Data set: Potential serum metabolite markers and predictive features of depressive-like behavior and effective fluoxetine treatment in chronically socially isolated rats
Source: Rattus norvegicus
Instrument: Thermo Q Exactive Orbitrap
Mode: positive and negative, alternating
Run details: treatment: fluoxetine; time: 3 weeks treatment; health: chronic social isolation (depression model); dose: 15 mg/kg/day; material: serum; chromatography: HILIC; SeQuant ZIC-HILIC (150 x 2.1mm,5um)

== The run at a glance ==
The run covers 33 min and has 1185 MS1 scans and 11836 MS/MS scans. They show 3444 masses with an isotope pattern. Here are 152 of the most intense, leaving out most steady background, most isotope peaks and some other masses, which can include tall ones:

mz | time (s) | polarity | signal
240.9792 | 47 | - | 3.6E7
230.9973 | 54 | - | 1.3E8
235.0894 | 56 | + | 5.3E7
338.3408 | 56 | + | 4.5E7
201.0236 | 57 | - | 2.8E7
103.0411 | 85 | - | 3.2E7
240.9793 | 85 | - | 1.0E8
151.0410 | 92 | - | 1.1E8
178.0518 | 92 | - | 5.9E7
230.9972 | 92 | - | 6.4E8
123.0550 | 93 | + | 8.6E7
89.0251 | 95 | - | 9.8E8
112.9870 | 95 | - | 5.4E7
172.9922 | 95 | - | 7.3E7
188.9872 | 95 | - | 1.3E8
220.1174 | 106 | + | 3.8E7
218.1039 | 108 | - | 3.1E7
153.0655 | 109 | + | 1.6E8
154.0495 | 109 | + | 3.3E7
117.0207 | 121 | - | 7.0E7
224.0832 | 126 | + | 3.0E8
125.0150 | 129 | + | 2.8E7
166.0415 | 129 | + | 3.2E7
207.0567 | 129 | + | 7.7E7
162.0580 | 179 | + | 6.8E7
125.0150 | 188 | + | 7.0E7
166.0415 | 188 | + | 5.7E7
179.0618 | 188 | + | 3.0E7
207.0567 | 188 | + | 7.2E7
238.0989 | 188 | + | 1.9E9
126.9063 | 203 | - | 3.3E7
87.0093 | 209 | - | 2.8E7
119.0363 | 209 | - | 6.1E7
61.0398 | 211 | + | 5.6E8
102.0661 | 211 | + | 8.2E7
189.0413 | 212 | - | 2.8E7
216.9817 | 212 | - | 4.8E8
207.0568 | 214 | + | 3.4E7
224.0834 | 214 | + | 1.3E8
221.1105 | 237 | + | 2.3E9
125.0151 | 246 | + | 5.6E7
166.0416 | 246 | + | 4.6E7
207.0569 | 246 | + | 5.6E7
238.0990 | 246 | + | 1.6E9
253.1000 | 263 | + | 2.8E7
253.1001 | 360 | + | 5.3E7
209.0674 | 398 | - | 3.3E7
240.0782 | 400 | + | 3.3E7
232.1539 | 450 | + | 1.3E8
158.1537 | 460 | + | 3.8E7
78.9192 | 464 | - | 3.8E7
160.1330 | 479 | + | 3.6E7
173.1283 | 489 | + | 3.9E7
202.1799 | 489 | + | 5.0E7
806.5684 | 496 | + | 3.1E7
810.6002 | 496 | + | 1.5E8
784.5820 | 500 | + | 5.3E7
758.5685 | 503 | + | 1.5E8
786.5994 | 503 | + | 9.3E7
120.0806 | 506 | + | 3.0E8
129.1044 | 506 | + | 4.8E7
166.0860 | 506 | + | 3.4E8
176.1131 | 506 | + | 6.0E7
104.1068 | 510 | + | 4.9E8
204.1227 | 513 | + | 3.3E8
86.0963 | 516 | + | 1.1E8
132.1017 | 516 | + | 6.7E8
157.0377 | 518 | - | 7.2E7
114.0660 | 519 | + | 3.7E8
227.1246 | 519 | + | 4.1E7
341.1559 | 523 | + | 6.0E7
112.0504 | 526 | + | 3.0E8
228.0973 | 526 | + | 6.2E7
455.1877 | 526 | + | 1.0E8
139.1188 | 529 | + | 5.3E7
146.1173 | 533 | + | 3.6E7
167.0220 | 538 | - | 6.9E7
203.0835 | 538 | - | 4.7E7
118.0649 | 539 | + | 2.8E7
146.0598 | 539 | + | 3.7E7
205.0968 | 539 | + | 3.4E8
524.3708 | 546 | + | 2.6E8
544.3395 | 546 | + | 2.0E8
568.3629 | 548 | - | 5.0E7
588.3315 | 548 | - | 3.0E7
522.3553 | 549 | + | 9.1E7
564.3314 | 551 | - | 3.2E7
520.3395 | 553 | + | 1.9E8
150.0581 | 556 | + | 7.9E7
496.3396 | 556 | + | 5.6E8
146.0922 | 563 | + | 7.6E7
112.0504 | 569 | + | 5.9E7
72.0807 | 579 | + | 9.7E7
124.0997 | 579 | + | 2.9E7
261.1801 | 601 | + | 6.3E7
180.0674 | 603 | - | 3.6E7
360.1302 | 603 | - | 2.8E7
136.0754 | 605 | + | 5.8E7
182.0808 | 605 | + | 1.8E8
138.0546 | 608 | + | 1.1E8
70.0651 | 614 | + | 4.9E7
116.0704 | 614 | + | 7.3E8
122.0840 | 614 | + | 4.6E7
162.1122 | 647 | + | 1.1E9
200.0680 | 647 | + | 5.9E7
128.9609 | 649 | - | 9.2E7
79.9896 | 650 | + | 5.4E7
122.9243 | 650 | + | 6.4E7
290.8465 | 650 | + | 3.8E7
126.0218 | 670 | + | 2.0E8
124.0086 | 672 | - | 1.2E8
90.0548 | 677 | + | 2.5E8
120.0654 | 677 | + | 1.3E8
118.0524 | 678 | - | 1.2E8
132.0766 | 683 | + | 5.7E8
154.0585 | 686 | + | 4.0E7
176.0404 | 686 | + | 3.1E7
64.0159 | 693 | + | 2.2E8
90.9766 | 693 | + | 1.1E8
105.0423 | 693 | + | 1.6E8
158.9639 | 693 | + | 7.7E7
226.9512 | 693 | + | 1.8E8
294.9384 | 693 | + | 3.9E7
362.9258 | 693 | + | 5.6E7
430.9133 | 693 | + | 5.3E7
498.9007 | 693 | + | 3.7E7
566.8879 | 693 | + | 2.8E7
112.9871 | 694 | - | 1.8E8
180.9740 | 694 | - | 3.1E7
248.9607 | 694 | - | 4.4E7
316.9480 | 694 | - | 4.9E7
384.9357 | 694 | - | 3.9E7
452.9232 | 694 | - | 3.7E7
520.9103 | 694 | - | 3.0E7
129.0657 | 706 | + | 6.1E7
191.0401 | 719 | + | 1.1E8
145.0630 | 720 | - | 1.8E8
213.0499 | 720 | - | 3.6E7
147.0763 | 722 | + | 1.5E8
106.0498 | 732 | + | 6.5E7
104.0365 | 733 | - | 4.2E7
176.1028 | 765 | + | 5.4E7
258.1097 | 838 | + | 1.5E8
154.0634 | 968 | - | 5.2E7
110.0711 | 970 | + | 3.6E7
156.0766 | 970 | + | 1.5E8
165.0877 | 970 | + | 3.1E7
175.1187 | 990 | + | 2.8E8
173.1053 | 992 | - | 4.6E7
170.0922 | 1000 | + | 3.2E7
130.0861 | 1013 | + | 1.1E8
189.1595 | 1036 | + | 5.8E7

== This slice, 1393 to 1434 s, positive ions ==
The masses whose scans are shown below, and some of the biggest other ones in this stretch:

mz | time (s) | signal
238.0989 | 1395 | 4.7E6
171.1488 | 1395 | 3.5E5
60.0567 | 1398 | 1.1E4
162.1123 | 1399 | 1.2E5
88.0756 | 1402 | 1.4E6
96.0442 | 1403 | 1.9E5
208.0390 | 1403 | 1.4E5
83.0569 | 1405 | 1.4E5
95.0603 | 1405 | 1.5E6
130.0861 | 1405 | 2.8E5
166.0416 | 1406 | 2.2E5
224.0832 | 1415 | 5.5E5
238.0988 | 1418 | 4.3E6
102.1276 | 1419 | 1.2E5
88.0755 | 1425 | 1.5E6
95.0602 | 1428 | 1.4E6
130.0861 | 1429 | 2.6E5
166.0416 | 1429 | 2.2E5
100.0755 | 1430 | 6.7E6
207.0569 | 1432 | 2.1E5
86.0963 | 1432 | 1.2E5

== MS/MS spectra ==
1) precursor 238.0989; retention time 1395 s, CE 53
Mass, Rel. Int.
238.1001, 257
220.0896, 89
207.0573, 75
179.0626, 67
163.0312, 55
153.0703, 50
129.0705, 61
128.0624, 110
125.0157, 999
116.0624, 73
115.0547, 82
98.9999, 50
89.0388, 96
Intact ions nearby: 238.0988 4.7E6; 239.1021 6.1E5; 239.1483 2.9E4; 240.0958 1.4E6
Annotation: [M+H]+, C13H16ClNO, C1(NC)(c2ccccc2Cl)CCCCC1=O, Ketamine [level 2].
Fragment ions:
- 89.0388 C7H5+
- 98.9999 C5H4Cl+
- 115.0547 C9H7+
- 125.0157 C7H6Cl+ chlorobenzyl
- 128.0624 C10H8+•
- 129.0705 C10H9+
- 163.0312 C10H8Cl+
- 238.1001 C13H17ClNO+ precursor

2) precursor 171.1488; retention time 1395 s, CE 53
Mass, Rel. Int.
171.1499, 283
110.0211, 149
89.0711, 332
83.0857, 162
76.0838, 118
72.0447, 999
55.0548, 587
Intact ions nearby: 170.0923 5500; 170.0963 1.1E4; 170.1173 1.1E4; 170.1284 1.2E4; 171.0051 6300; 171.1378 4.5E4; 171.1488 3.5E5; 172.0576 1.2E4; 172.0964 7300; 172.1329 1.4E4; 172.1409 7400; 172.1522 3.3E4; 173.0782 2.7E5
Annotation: Ion C9H19N2O+, likely [M+H]+ of C9H18N2O; structure open.
Candidates for C9H18N2O [M+H]+, with the chance of each:
- 0.42 3-Cyclohexyl-1,1-dimethylurea, CN(C)C(=O)NC1CCCCC1
- 0.58 something else
Fragment ions:
- 55.0548 C4H7+
- 72.0447 C3H6NO+
- 83.0857 C6H11+
- 89.0711 C3H9N2O+
- 171.1499 C9H19N2O+ precursor

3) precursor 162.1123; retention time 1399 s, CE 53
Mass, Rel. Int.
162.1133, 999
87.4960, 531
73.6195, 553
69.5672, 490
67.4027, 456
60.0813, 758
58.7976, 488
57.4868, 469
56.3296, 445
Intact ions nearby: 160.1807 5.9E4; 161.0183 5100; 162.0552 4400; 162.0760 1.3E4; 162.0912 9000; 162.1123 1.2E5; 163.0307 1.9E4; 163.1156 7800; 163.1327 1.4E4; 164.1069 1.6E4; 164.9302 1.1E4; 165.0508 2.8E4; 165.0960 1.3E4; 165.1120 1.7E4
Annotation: Ion formula probably C7H16NO3+. A better scan would help confirm this. Some main peaks are unassigned, so the spectrum may be mixed.

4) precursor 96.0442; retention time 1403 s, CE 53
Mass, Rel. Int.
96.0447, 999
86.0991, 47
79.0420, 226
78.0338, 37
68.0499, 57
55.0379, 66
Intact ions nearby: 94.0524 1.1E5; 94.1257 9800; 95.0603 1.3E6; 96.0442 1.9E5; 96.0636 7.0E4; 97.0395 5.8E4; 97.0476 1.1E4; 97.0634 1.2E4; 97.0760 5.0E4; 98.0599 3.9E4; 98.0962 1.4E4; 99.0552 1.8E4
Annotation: Ion formula C5H6NO+; adduct and structure open.
Candidates for C5H5NO [M+H]+, with the chance of each:
- 0.17 Pyridine-N-oxide, [O-][n+]1ccccc1
- 0.05 [O-]C1C=CC=[N+]=C1
- 0.03 3-hydroxypyridine, Oc1cccnc1
- 0.75 something else
Fragment ions:
- 68.0499 C4H6N+
- 78.0338 C5H4N+
- 79.0420 C5H5N+•
- 96.0447 C5H6NO+ precursor

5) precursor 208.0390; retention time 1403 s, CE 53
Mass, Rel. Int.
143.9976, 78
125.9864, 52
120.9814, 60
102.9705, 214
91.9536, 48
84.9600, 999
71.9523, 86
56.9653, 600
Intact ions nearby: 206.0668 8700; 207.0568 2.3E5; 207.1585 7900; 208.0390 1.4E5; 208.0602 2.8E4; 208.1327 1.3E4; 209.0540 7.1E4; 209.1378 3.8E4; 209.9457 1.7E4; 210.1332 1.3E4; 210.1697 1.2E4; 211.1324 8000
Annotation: Reads as inorganic or metal-containing ion.

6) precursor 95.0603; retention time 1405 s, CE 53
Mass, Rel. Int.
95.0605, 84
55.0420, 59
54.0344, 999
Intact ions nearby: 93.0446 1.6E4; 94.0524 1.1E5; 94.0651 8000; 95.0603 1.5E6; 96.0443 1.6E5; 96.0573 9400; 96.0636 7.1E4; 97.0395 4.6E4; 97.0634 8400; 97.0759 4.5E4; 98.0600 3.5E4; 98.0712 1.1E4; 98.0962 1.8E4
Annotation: Ion formula C5H7N2+; adduct and structure open.
Fragment ions:
- 54.0344 C3H4N+
- 95.0605 C5H7N2+ precursor

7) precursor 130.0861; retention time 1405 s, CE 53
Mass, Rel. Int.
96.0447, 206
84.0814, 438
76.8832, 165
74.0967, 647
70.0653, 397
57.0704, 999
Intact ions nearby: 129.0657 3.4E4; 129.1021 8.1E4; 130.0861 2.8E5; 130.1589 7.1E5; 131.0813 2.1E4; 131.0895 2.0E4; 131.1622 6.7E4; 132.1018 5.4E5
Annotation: Ion C6H12NO2+, likely [M+H]+ of C6H11NO2; structure open.
Candidates for C6H11NO2 [M+H]+, with the chance of each:
- 0.04 2-iminohexanoic acid, CCCCC(=N)C(=O)O
- 0.04 2-imino-3-methylpentanoic acid, CCC(C)C(=N)C(=O)O
- 0.03 Pipecolic acid, O=C(O)C1CCCCN1
- 0.89 something else
Fragment ions:
- 57.0704 C4H9+
- 70.0653 C4H8N+
- 74.0967 C4H12N+
- 84.0814 C5H10N+
- 96.0447 C5H6NO+

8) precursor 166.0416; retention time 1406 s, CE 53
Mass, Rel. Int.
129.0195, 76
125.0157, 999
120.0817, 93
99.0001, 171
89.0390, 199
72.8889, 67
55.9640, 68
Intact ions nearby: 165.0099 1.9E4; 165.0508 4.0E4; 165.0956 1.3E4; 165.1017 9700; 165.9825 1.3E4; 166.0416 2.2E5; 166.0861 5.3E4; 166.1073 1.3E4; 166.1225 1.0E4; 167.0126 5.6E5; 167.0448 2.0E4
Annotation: Ion formula C9H9ClN+; adduct and structure open.
Fragment ions:
- 89.0390 C7H5+
- 99.0001 C5H4Cl+
- 125.0157 C7H6Cl+

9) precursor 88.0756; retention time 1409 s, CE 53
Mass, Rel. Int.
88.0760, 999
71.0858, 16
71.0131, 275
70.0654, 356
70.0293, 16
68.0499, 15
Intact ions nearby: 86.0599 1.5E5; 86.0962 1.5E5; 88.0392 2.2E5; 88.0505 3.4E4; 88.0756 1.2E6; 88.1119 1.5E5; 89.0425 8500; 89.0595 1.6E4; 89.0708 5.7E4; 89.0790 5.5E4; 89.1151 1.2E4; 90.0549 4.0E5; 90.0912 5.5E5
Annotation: Ion C4H10NO+, likely [M+H]+ of C4H9NO; structure open.
Candidates for C4H9NO [M+H]+, with the chance of each:
- 0.17 2-(1-Aziridinyl)ethanol, OCCN1CC1
- 0.06 pyrrolidin-3-ol, OC1CCNC1
- 0.06 Morpholine, C1COCCN1
- 0.04 3-aminobutan-2-one, CC(=O)C(C)N
- 0.67 something else
Fragment ions:
- 70.0654 C4H8N+
- 88.0760 C4H10NO+ precursor

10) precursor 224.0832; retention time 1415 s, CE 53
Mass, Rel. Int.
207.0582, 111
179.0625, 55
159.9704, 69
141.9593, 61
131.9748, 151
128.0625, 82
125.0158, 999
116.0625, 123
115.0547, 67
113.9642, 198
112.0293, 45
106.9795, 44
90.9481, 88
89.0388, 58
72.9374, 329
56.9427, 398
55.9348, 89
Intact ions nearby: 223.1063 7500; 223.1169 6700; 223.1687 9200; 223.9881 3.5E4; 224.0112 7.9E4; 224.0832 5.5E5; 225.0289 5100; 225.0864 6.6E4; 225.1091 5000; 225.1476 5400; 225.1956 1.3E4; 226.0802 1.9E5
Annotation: Ion formula C12H15ClNO+; adduct and structure open.
Fragment ions:
- 89.0388 C7H5+
- 115.0547 C9H7+
- 116.0625 C9H8+•
- 125.0158 C7H6Cl+
- 179.0625 C11H12Cl+
- 207.0582 C12H12ClO+

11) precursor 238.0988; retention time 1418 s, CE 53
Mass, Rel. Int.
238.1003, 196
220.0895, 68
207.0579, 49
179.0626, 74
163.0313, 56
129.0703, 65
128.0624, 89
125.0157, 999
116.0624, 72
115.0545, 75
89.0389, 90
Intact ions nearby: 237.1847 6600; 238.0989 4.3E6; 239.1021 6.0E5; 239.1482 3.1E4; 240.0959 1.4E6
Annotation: Ketamine, C13H16ClNO, [M+H]+, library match (level 2). SMILES CNC1(c2ccccc2Cl)CCCCC1=O.
Fragment ions:
- 89.0389 C7H5+
- 115.0545 C9H7+
- 125.0157 C7H6Cl+ chlorobenzyl
- 129.0703 C10H9+
- 163.0313 C10H8Cl+
- 238.1003 C13H17ClNO+ precursor

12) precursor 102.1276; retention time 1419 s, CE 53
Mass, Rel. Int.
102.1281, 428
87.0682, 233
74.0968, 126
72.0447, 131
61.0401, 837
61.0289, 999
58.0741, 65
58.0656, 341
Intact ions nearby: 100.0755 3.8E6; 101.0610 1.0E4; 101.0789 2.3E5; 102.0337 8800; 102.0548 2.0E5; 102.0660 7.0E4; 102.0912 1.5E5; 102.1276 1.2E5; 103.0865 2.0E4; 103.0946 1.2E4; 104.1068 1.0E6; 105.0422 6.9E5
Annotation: Ion formula C6H16N+; adduct and structure open. Some main peaks are unassigned, so the spectrum may be mixed. The spectrum may be mixed.

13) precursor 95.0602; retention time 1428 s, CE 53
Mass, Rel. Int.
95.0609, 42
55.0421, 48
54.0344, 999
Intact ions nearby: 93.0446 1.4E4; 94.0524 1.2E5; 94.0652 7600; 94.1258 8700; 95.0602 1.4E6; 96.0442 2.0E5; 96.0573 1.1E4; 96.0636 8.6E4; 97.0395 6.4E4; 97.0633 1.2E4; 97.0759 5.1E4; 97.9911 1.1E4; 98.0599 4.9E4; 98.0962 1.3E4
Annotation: Ion formula C5H7N2+; adduct and structure open.
Fragment ions:
- 54.0344 C3H4N+
- 95.0609 C5H7N2+ precursor

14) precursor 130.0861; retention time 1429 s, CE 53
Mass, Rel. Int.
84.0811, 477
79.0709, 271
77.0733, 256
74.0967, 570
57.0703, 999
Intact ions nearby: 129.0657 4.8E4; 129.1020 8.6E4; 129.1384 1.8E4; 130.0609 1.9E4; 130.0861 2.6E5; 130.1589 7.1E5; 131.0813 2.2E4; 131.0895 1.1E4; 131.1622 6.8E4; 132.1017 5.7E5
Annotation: Ion formula C6H12NO2+; adduct and structure open.
Candidates for C6H11NO2 [M+H]+, with the chance of each:
- 0.11 Pipecolic acid, O=C(O)C1CCCCN1
- 0.04 4-Methyl-2-pyroolidine carboxylic acid, CC1CNC(C(=O)O)C1
- 0.85 something else
Fragment ions:
- 57.0703 C4H9+
- 74.0967 C4H12N+
- 84.0811 C5H10N+

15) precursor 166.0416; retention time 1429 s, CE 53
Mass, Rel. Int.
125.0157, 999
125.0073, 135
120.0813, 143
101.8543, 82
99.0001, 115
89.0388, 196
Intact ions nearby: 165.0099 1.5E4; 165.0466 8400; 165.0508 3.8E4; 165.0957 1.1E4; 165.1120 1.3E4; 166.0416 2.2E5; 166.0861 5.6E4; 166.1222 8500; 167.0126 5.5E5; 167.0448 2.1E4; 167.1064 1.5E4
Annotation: Ion formula C9H9ClN+; adduct and structure open.
Fragment ions:
- 89.0388 C7H5+
- 99.0001 C5H4Cl+
- 125.0157 C7H6Cl+

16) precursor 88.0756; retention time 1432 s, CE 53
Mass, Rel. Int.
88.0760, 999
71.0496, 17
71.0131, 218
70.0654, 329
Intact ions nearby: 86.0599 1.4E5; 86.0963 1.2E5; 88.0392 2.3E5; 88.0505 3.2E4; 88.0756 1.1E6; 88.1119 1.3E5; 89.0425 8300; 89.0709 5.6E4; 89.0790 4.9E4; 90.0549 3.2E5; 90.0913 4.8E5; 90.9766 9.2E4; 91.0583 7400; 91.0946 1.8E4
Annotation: Ion C4H10NO+, likely [M+H]+ of C4H9NO; structure open.
Candidates for C4H9NO [M+H]+, with the chance of each:
- 0.17 2-(1-Aziridinyl)ethanol, OCCN1CC1
- 0.06 pyrrolidin-3-ol, OC1CCNC1
- 0.05 3-aminobutan-2-one, CC(=O)C(C)N
- 0.72 something else
Fragment ions:
- 70.0654 C4H8N+
- 71.0496 C4H7O+
- 88.0760 C4H10NO+ precursor

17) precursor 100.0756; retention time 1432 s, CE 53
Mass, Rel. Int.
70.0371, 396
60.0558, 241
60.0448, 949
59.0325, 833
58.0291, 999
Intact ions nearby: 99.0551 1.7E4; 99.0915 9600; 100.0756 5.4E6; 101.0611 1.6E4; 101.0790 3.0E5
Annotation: Ion formula C5H10NO+; adduct and structure open.
Fragment ions:
- 58.0291 C2H4NO+
- 60.0448 C2H6NO+

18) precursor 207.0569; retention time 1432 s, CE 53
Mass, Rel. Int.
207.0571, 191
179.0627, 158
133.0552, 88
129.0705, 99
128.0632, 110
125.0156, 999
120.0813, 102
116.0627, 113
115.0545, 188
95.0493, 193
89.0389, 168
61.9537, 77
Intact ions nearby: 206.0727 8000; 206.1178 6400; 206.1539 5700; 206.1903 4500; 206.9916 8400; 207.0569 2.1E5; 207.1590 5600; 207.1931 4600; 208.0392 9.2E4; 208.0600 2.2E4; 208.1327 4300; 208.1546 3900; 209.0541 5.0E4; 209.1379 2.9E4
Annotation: Level 4: C12H12ClO+.
Fragment ions:
- 89.0389 C7H5+
- 95.0493 C6H7O+
- 115.0545 C9H7+
- 116.0627 C9H8+•
- 125.0156 C7H6Cl+
- 128.0632 C10H8+•
- 129.0705 C10H9+
- 179.0627 C11H12Cl+
- 207.0571 C12H12ClO+ precursor

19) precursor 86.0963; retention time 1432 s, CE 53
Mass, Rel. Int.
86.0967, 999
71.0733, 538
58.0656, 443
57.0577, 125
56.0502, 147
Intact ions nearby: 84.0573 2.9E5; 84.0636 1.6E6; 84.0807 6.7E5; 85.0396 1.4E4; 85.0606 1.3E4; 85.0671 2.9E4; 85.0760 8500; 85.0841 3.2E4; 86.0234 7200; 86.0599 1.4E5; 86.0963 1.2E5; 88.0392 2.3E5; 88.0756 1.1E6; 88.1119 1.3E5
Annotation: Ion formula C5H12N+; adduct and structure open.
Fragment ions:
- 56.0502 C3H6N+
- 58.0656 C3H8N+
- 86.0967 C5H12N+ precursor

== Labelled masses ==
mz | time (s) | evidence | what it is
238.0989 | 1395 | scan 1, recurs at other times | putatively Ketamine, C13H16ClNO [M+H]+ (perhaps background, or a peak's tail)
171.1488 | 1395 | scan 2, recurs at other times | probably C9H18N2O [M+H]+ (perhaps background, or a peak's tail)
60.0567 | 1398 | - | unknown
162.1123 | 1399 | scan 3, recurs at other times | tentatively C7H16NO3+ (the spectrum may be mixed) (perhaps background, or a peak's tail)
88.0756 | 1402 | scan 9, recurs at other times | probably C4H9NO [M+H]+ (perhaps background, or a peak's tail)
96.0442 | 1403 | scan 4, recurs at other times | C5H6NO+ (perhaps background, or a peak's tail)
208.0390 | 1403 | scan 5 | probably an inorganic or metal-containing ion
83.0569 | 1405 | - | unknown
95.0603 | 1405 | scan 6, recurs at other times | C5H7N2+ (perhaps background, or a peak's tail)
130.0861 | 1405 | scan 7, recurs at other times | probably C6H11NO2 [M+H]+ (perhaps background, or a peak's tail)
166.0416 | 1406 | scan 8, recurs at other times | C9H9ClN+ (perhaps background, or a peak's tail)
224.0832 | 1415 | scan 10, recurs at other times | C12H15ClNO+ (perhaps background, or a peak's tail)
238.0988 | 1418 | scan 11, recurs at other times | putatively Ketamine, C13H16ClNO [M+H]+ (perhaps background, or a peak's tail)
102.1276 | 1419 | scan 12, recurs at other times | probably C6H16N+ (the spectrum may be mixed) (perhaps background, or a peak's tail)
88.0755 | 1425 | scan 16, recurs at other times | probably C4H9NO [M+H]+ (perhaps background, or a peak's tail)
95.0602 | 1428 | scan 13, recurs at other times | C5H7N2+ (perhaps background, or a peak's tail)
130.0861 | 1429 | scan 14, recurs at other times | C6H12NO2+ (perhaps background, or a peak's tail)
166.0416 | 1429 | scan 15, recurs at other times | C9H9ClN+ (perhaps background, or a peak's tail)
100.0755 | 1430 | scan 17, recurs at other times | C5H10NO+ (perhaps background, or a peak's tail)
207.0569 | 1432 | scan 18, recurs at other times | C12H12ClO+ (perhaps background, or a peak's tail)
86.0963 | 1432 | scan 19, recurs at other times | C5H12N+ (perhaps background, or a peak's tail)